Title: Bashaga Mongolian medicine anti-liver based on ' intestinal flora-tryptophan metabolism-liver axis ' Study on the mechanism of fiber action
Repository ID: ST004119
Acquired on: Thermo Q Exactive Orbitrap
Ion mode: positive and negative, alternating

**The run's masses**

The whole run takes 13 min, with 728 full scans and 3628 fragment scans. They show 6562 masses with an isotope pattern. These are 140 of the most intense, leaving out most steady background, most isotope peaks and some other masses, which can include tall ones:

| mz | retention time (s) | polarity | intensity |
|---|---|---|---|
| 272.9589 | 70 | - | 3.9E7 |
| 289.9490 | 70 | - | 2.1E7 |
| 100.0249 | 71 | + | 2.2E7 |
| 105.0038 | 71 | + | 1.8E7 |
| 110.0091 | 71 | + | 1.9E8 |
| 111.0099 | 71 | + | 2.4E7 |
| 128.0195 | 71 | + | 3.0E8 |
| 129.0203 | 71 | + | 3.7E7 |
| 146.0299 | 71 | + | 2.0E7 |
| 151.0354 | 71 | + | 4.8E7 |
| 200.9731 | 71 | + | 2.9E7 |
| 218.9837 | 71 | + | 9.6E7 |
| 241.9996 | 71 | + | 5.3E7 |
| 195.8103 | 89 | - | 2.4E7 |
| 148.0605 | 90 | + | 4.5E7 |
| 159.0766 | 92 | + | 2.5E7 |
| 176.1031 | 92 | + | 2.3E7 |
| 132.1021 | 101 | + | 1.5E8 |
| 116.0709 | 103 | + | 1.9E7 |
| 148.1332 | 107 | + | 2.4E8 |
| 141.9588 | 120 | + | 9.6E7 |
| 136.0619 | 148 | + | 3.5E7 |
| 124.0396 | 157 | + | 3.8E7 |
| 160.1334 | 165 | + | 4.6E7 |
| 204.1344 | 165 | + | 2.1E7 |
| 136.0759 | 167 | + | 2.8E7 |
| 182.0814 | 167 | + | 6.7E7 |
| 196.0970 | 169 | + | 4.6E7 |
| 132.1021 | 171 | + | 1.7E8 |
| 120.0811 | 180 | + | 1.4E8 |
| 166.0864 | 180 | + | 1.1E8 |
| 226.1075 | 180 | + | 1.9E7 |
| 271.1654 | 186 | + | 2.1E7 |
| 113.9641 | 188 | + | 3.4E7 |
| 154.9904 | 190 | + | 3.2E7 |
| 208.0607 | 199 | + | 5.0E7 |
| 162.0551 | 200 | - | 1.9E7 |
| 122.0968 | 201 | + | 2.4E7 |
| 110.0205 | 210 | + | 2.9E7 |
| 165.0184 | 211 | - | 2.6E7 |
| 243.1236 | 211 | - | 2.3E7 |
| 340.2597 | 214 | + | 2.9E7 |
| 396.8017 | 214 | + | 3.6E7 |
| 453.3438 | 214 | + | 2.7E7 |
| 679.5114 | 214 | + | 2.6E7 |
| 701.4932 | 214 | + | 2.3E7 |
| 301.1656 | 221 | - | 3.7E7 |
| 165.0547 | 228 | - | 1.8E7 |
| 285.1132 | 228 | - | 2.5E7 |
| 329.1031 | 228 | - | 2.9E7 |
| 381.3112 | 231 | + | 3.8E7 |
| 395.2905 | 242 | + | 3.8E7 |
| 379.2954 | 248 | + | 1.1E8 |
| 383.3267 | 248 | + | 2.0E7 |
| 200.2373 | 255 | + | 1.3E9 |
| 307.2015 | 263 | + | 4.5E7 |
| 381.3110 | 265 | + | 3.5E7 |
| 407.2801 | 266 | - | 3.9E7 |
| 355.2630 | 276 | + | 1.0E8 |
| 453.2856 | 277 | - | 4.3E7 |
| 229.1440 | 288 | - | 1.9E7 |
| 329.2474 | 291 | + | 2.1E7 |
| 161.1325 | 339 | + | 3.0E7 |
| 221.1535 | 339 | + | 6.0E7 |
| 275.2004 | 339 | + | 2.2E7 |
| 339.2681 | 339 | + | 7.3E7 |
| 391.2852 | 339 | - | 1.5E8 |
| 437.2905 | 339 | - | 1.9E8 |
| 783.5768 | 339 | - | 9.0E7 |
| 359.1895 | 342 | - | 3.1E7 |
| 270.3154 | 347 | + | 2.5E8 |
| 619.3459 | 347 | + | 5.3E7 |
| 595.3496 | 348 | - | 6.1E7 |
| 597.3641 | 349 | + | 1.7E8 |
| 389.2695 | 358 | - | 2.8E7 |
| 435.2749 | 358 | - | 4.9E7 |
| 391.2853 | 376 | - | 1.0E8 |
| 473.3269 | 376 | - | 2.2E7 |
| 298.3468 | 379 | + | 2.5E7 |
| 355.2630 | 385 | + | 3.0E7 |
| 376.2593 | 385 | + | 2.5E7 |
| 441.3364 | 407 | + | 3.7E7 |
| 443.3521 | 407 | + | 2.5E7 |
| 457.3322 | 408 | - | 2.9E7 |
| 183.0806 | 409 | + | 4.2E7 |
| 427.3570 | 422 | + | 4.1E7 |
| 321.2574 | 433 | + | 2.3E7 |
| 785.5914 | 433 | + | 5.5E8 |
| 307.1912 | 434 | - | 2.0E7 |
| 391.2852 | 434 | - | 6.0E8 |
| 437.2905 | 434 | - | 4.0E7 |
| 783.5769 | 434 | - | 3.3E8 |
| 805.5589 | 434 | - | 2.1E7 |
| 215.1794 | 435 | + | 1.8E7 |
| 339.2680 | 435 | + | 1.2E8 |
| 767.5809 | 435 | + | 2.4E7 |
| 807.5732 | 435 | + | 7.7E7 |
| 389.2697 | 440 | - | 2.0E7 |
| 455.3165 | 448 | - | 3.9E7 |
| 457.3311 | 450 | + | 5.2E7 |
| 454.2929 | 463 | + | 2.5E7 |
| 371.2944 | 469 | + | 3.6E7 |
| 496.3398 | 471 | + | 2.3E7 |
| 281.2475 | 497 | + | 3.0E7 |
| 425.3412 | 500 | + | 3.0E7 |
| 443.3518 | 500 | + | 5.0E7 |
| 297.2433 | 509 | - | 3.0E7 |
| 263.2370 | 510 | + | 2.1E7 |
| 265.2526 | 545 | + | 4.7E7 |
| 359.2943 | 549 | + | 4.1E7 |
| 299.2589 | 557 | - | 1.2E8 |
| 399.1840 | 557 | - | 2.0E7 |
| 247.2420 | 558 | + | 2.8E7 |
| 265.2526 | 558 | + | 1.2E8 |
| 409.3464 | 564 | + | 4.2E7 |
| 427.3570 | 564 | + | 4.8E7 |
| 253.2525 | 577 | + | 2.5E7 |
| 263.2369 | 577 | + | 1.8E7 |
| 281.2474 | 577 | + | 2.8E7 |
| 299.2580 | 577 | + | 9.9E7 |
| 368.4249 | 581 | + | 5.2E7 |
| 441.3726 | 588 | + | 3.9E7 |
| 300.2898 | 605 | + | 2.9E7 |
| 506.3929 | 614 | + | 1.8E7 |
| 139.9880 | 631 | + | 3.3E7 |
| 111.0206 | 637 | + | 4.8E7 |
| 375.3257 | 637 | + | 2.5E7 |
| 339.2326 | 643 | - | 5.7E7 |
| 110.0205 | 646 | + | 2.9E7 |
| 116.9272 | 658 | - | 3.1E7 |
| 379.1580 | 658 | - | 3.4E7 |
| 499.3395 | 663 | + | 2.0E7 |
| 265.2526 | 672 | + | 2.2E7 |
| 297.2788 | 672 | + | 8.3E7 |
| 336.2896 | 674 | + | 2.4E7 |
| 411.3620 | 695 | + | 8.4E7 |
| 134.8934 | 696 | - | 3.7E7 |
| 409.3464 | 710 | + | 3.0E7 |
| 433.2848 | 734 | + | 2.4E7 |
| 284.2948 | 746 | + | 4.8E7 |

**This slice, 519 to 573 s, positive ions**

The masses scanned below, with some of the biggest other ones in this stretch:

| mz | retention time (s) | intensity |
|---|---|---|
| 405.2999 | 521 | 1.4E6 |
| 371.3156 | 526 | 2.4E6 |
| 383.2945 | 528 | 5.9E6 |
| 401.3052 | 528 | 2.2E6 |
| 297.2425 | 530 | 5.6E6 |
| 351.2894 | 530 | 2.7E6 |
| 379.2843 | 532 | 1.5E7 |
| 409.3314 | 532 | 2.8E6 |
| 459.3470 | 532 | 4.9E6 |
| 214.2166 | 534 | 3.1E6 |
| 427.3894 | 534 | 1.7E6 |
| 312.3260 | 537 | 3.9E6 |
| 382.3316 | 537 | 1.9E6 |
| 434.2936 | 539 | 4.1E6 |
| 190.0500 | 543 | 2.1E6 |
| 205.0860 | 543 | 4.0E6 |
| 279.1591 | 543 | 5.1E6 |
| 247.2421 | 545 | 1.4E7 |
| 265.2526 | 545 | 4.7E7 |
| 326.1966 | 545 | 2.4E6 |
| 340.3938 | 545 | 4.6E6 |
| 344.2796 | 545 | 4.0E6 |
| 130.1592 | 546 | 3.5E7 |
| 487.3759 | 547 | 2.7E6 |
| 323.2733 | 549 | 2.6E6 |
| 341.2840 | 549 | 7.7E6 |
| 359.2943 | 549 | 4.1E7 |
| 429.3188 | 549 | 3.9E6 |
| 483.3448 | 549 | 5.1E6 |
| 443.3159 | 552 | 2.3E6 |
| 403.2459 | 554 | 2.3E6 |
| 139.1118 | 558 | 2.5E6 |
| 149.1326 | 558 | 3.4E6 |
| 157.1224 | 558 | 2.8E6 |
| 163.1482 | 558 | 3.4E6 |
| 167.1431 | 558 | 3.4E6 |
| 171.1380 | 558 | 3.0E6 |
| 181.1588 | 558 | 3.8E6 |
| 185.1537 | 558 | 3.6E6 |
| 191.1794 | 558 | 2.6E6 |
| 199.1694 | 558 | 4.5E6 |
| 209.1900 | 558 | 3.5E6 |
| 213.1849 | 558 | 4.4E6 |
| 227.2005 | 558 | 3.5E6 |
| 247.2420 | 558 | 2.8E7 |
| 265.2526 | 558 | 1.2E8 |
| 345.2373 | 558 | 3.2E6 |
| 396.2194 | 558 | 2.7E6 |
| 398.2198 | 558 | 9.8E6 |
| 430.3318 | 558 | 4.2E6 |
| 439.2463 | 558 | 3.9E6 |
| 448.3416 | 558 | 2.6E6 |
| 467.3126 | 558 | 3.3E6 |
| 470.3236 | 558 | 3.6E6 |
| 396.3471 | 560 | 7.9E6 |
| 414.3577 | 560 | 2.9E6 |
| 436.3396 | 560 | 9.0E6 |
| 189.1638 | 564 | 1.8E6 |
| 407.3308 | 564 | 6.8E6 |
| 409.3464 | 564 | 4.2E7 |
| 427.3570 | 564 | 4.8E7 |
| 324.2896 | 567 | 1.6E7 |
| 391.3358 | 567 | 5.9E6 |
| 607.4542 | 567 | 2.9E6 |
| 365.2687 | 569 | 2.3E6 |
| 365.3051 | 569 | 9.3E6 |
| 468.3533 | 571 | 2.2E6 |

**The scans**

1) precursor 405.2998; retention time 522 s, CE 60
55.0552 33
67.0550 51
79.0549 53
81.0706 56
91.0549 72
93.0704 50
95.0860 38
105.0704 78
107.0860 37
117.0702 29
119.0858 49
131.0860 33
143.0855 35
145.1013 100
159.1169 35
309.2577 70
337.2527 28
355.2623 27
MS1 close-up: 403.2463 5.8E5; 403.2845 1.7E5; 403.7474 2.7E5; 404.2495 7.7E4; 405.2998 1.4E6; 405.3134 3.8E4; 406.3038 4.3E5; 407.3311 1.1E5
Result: [M+H]+ of C25H40O4; a weak lead is methyl (3alpha)-3-hydroxy-12-oxocholan-24-oate, COC(=O)CCC(C)C1CCC2C3CCC4CC(O)CCC4(C)C3CC(=O)C12C or something close to it. Confidence 0.58.
Structure candidates for C25H40O4 [M+H]+, most likely first:
- methyl (3alpha)-3-hydroxy-12-oxocholan-24-oate, COC(=O)CCC(C)C1CCC2C3CCC4CC(O)CCC4(C)C3CC(=O)C12C, p=18%
- none of these, p=82%

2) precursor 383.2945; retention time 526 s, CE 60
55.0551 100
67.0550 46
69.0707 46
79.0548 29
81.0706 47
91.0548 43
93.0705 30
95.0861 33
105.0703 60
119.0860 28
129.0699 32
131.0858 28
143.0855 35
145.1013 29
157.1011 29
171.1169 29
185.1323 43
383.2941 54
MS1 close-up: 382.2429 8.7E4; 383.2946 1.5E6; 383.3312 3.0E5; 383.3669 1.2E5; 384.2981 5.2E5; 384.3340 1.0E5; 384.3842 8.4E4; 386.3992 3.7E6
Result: Ion formula C26H39O2+; adduct and structure open. Confidence 0.99.
Structure candidates, most likely first:
- CC(CCC(=O)O)C1CC=C2C3=C(CCC21C)C1(C)CCC(O)C(C)(C)C1CC3 as [M+H-H2O]+, p=26%
- CC=C1C(O)C2C(CCC3(C)C(C(C)CCC(=O)O)CCC23)C2(C)CCC(O)CC12 as [M+H-2H2O]+, p=4%
- none of these, p=70%

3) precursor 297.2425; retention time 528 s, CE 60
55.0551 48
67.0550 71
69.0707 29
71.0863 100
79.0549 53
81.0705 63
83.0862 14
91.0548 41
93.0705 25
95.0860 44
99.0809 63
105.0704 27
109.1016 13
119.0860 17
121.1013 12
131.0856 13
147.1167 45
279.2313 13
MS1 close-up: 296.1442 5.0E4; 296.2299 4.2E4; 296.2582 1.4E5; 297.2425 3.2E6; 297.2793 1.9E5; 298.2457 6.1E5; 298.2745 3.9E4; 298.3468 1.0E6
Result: A weak lead: FA 18:2;O, C18H32O3, [M+H]+. Confidence 0.60.

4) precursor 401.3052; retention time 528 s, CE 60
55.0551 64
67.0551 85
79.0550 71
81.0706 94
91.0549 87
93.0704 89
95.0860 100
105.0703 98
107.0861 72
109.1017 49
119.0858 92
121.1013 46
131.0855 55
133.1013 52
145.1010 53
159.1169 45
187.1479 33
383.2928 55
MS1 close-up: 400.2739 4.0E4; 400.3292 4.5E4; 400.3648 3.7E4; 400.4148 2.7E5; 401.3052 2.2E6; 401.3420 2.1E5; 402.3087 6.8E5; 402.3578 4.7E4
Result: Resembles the [M+H]+ spectrum of Zizyberanalic acid (C=C(C)C1CCC2(C(=O)O)CCC3(C)C(CCC4C5(C)C(C=O)C(O)C(C)(C)C5CCC43C)C12, m/z 471.3469); the precursor differs by -C4H6O. (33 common, 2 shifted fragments) So [M+H]+ of C26H40O3. The formula is firmer than the structure.

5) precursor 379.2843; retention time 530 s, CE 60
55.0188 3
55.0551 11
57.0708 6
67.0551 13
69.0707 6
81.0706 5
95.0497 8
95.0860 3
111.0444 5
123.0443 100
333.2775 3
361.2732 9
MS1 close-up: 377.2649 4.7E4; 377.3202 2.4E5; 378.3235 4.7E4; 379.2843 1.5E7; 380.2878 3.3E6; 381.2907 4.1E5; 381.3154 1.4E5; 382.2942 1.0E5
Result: C23H39O4+; most likely C23H38O4 as [M+H]+. No structure assigned. Confidence 0.97.
Structure candidates for C23H38O4 [M+H]+, most likely first:
- 17-(3,5-dihydroxyphenyl)heptadecanoic acid, O=C(O)CCCCCCCCCCCCCCCCc1cc(O)cc(O)c1 (in silico), p=11%
- none of these, p=89%

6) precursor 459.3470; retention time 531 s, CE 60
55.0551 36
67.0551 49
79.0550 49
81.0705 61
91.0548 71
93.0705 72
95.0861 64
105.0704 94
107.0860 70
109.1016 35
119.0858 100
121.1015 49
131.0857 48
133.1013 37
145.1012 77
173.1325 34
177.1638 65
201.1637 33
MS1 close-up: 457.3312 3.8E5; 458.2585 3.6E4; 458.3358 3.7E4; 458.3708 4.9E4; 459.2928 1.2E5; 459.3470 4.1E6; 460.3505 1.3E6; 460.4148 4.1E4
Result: C29H47O4+; most likely C29H46O4 as [M+H]+. No structure assigned. Confidence 0.89.

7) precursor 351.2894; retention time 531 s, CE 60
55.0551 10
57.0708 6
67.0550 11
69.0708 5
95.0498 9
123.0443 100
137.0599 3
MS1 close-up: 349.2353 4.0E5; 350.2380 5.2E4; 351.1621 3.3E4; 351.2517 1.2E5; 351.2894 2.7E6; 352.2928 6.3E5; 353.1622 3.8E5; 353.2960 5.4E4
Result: C22H39O3+; most likely C22H38O3 as [M+H]+. No structure assigned. Confidence 0.97. Likely class: Fatty Acyls.
Structure candidates for C22H38O3 [M+H]+, most likely first:
- 5-(15-hydroxyhexadecyl)benzene-1,3-diol, CC(O)CCCCCCCCCCCCCCc1cc(O)cc(O)c1, p=19%
- CCCCCCCCCCCCCCC(O)Cc1cc(O)cc(O)c1 (in silico), p=10%
- none of these, p=71%

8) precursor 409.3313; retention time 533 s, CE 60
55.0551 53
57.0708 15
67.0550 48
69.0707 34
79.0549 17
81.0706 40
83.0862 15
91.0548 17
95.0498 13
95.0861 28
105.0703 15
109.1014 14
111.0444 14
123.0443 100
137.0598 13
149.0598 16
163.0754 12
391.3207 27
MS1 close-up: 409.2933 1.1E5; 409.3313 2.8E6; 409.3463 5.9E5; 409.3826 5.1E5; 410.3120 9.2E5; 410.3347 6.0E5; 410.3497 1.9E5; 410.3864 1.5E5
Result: C25H45O4+; most likely C25H44O4 as [M+H]+. No structure assigned. Confidence 0.99. Likely class: Fatty Acyls.

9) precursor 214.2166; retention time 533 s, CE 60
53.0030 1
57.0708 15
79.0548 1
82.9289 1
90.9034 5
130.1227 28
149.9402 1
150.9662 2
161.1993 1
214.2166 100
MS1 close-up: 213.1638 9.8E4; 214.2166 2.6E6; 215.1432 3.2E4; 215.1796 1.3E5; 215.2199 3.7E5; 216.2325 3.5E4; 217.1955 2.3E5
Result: C13H28NO+; most likely C13H27NO as [M+H]+. No structure assigned. Confidence 0.98.
Structure candidates for C13H27NO [M+H]+, most likely first:
- N-hexylheptanamide, CCCCCCNC(=O)CCCCCC, p=14%
- none of these, p=86%

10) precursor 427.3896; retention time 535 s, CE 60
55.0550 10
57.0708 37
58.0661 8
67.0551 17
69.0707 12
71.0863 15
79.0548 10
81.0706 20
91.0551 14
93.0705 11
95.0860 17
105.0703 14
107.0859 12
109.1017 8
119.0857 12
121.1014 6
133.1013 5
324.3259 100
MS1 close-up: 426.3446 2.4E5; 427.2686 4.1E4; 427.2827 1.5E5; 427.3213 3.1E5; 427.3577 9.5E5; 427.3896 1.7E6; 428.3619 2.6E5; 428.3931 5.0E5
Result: Tentative composition C25H51N2O3+. Confidence 0.86.
Structure candidates for C25H50N2O3 [M+H]+, most likely first:
- carboxymethyl-dimethyl-[3-(octadecanoylamino)propyl]azanium, CCCCCCCCCCCCCCCCCC(=O)NCCC[N+](C)(C)CC(=O)[O-], p=16%
- none of these, p=84%

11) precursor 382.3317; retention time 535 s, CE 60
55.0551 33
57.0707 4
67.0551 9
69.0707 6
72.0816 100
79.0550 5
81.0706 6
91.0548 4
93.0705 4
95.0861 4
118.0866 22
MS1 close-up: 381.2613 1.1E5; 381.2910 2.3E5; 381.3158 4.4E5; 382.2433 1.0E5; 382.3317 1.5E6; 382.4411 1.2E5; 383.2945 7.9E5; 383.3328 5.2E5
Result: Probably FA 18:1 amide of valine, C23H43NO3, as [M+H]+. Confidence 0.84.

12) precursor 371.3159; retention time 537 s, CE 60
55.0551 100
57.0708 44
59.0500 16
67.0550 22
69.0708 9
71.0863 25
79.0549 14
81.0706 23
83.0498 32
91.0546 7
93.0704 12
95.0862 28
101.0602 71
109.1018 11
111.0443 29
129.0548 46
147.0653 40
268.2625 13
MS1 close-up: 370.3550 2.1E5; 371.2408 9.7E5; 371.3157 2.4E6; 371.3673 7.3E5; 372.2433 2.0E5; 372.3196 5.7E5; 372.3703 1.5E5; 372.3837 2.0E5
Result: [M+H]+ of C22H42O4; best candidate, uncertain: Di(2-ethylhexyl) adipate, CCCCC(CC)COC(=O)CCCCC(=O)OCC(CC)CCCC. Confidence 0.54. Likely class: Fatty Acyls.
Structure candidates for C22H42O4 [M+H]+, most likely first:
- Di(2-ethylhexyl) adipate, CCCCC(CC)COC(=O)CCCCC(=O)OCC(CC)CCCC, p=54%
- none of these, p=46%

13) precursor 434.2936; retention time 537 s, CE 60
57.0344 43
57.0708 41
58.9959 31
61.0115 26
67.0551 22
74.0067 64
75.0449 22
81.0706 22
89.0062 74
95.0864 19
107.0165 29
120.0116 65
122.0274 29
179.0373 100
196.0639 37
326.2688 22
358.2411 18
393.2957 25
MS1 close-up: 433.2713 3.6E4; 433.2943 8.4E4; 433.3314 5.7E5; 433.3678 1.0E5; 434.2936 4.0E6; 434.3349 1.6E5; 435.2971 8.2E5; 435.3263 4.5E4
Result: Tentative composition C22H44NO5S+. Confidence 0.89.

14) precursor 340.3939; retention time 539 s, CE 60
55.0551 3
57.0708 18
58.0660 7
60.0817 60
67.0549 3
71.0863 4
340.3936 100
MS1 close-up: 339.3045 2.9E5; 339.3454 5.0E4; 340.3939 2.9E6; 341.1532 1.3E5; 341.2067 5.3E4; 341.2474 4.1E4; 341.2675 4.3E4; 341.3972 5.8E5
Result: C23H50N+; most likely C23H50N as [M]+. No structure assigned. Confidence 0.71.

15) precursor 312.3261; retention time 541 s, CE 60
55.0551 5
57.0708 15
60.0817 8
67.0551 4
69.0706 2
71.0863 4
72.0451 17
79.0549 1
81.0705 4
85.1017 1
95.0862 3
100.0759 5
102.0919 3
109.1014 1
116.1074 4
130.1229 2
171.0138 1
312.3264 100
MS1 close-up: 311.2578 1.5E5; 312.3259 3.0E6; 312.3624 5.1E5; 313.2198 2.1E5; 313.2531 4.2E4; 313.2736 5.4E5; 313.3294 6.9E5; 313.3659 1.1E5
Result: C20H42NO+; most likely C20H41NO as [M+H]+. No structure assigned. Confidence 0.93.

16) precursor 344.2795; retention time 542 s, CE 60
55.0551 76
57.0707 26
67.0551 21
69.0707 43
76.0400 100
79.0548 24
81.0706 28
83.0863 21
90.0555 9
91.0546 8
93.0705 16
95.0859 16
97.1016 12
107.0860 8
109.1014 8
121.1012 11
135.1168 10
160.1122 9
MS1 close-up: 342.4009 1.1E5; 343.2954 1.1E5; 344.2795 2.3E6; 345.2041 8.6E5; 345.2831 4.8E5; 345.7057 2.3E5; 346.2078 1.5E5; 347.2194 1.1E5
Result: Ion formula C19H38NO4+; adduct and structure open. Confidence 1.00. Likely class: Carboxylic acids and derivatives.

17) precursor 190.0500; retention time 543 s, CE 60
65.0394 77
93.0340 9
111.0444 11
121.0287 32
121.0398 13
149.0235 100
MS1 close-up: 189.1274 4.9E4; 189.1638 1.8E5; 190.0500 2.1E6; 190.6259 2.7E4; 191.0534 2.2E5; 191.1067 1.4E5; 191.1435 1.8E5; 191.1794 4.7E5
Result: Ion formula C10H8NO3+; adduct and structure open. Confidence 0.99.

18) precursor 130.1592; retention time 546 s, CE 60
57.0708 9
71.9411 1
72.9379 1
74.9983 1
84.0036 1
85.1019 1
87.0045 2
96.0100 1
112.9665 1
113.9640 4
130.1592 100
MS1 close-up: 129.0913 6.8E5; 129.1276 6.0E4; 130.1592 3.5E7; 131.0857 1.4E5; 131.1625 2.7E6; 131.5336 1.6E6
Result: Tentative composition C8H20N+. Confidence 0.57.

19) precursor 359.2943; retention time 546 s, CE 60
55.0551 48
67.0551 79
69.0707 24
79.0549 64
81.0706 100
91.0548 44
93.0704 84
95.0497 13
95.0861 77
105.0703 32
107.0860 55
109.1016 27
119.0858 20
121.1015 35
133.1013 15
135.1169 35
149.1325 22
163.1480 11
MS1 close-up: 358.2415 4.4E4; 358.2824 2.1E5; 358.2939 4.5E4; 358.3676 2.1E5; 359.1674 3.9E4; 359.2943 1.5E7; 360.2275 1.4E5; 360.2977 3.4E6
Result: Ion formula C24H39O2+; adduct and structure open. Confidence 1.00.

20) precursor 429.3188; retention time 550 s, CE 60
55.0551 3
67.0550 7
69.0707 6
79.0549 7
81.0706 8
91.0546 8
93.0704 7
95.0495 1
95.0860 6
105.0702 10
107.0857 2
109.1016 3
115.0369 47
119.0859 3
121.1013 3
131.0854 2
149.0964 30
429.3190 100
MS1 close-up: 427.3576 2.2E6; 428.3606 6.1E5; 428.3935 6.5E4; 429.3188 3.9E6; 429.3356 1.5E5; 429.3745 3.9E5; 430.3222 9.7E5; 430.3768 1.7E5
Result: C22H46NaO6+; most likely C22H46O6 as [M+Na]+. No structure assigned. Confidence 0.76.

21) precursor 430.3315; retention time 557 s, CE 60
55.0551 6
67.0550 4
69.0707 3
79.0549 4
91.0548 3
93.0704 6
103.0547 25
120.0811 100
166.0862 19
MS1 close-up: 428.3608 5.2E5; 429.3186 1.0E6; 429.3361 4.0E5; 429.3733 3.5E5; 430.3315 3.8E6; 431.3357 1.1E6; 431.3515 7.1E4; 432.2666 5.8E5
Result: A weak lead: FA 18:1 amide of phenylalanine, C27H43NO3, [M+H]+. Confidence 0.52.

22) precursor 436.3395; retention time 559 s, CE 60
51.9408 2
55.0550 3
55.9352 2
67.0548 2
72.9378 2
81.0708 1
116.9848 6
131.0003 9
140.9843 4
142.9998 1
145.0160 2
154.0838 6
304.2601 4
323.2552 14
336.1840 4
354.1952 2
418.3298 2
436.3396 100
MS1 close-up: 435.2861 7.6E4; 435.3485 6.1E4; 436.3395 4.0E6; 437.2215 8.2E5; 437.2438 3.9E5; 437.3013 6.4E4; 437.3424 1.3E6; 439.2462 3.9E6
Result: Tentative composition C24H47NNaO4+.

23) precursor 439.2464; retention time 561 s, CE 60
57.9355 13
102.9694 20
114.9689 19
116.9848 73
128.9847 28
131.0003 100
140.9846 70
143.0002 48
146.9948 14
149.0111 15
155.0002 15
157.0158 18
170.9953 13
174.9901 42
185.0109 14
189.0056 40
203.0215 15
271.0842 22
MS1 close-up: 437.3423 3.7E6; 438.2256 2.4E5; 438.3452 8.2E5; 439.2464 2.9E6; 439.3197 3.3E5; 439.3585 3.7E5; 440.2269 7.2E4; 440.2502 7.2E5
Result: No confident match or formula.

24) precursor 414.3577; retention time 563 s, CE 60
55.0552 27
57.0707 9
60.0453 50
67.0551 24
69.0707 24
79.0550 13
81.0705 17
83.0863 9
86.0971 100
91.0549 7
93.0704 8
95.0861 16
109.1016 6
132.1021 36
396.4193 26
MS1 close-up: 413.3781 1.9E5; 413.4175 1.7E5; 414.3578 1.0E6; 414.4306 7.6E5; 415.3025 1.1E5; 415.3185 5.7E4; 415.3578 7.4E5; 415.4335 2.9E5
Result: By mass alone: 132.1021 C6H14NO2+, 95.0861 C7H11+, 86.0971 C5H12N+, 81.0705 C6H9+, 69.0707 C5H9+. Often a marker: 86.0971 (leucine or isoleucine immonium); isomers are possible.

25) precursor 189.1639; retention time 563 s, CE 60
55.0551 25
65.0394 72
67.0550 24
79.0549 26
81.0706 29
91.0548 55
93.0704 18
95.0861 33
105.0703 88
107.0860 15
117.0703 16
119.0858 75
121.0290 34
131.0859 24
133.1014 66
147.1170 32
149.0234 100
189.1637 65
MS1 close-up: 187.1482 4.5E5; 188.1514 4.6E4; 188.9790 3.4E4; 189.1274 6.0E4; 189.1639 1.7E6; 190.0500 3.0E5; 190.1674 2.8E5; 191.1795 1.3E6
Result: Ion formula C14H21+; adduct and structure open. Confidence 1.00.

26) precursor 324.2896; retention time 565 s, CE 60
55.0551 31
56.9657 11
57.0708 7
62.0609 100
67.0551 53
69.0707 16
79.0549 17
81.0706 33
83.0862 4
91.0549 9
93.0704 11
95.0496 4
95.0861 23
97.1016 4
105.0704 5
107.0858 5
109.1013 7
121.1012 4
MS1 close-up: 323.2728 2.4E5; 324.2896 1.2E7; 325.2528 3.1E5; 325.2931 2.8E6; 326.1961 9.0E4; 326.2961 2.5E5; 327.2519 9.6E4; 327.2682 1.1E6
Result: A weak lead: NAE 18:2, C20H37NO2, [M+H]+. Confidence 0.90.

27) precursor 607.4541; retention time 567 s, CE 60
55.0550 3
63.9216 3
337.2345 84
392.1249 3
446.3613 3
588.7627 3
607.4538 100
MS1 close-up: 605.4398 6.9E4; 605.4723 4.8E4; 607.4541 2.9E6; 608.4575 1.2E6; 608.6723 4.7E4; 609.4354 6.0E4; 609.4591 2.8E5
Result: Tentative composition C34H64NaO7+. A better scan would help confirm this.

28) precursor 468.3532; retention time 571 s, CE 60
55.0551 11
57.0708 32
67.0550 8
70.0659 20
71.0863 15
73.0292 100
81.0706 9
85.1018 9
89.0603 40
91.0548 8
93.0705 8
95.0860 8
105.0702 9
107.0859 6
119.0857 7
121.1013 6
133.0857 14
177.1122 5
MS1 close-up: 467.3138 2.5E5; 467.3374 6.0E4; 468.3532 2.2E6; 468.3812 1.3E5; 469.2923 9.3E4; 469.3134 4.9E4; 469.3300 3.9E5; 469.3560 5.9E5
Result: Tentative composition C23H50NO8+. This spectrum alone may not be enough to confirm it. Confidence 0.74.

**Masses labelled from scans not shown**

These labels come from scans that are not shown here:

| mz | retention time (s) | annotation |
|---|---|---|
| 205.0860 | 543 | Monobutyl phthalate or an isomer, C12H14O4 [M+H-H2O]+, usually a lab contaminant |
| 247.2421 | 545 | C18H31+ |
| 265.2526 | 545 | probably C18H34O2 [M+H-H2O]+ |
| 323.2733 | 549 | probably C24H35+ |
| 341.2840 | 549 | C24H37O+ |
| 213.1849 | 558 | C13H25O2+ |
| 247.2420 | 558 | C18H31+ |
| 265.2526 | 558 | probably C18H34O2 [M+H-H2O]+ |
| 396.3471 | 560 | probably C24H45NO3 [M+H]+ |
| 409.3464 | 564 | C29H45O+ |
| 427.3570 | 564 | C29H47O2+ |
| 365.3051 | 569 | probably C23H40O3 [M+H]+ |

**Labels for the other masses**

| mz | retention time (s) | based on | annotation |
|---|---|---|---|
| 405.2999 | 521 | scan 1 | tentatively methyl (3alpha)-3-hydroxy-12-oxocholan-24-oate or an isomer, C25H40O4 [M+H]+ |
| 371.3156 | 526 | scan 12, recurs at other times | tentatively Di(2-ethylhexyl) adipate, C22H42O4 [M+H]+, usually a lab contaminant (perhaps background, or a peak's tail) |
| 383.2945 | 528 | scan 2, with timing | probably [M+H-H2O]+ of the molecule that gives 401.3052 (C26H40O3) |
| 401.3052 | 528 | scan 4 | probably C26H40O3 [M+H]+ |
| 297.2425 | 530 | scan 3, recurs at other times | tentatively FA 18:2;O, C18H32O3 [M+H]+ (perhaps background, or a peak's tail) |
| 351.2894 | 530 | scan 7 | probably C22H38O3 [M+H]+ |
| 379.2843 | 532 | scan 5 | probably C23H38O4 [M+H]+ |
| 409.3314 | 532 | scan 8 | probably C25H44O4 [M+H]+ |
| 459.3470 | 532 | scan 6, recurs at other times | probably C29H46O4 [M+H]+ (perhaps background, or a peak's tail) |
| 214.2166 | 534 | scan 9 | probably C13H27NO [M+H]+ |
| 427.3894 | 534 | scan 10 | tentatively C25H51N2O3+ |
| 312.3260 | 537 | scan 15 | probably C20H41NO [M+H]+ |
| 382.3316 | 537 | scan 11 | likely FA 18:1 amide of valine, C23H43NO3 [M+H]+ |
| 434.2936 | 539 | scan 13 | tentatively C22H44NO5S+ |
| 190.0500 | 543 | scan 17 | C10H8NO3+ |
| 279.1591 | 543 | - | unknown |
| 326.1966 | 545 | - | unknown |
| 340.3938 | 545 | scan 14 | probably C23H50N [M]+ |
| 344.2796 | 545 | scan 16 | C19H38NO4+ |
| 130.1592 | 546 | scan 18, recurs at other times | tentatively C8H20N+ (perhaps background, or a peak's tail) |
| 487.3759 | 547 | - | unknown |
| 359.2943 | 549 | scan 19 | C24H39O2+ |
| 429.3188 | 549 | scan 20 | probably C22H46O6 [M+Na]+ |
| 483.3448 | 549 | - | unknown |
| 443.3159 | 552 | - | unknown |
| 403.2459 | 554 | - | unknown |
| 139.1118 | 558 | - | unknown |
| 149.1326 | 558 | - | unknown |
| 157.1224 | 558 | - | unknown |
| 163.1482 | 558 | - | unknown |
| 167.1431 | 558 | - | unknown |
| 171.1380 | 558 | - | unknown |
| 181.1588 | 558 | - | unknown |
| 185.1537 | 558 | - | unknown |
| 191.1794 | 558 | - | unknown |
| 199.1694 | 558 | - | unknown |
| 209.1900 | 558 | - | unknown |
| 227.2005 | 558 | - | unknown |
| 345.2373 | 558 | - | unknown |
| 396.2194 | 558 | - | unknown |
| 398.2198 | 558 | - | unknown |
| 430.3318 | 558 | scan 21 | tentatively FA 18:1 amide of phenylalanine, C27H43NO3 [M+H]+ |
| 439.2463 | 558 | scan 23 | unknown |
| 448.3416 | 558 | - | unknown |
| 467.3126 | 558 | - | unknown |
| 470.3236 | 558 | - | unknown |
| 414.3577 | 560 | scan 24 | unknown |
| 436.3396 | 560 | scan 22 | tentatively C24H47NNaO4+ |
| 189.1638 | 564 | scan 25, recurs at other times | C14H21+ (perhaps background, or a peak's tail) |
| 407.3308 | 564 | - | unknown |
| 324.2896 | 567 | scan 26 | tentatively NAE 18:2, C20H37NO2 [M+H]+ |
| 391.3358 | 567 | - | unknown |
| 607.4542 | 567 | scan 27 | tentatively C34H64NaO7+ |
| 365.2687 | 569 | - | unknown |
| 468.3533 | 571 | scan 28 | tentatively C23H50NO8+ |

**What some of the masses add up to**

- At 528 s, 2 masses probably come from one molecule, C26H40O3: 401.3052 [M+H]+ and 383.2945 [M+H-H2O]+.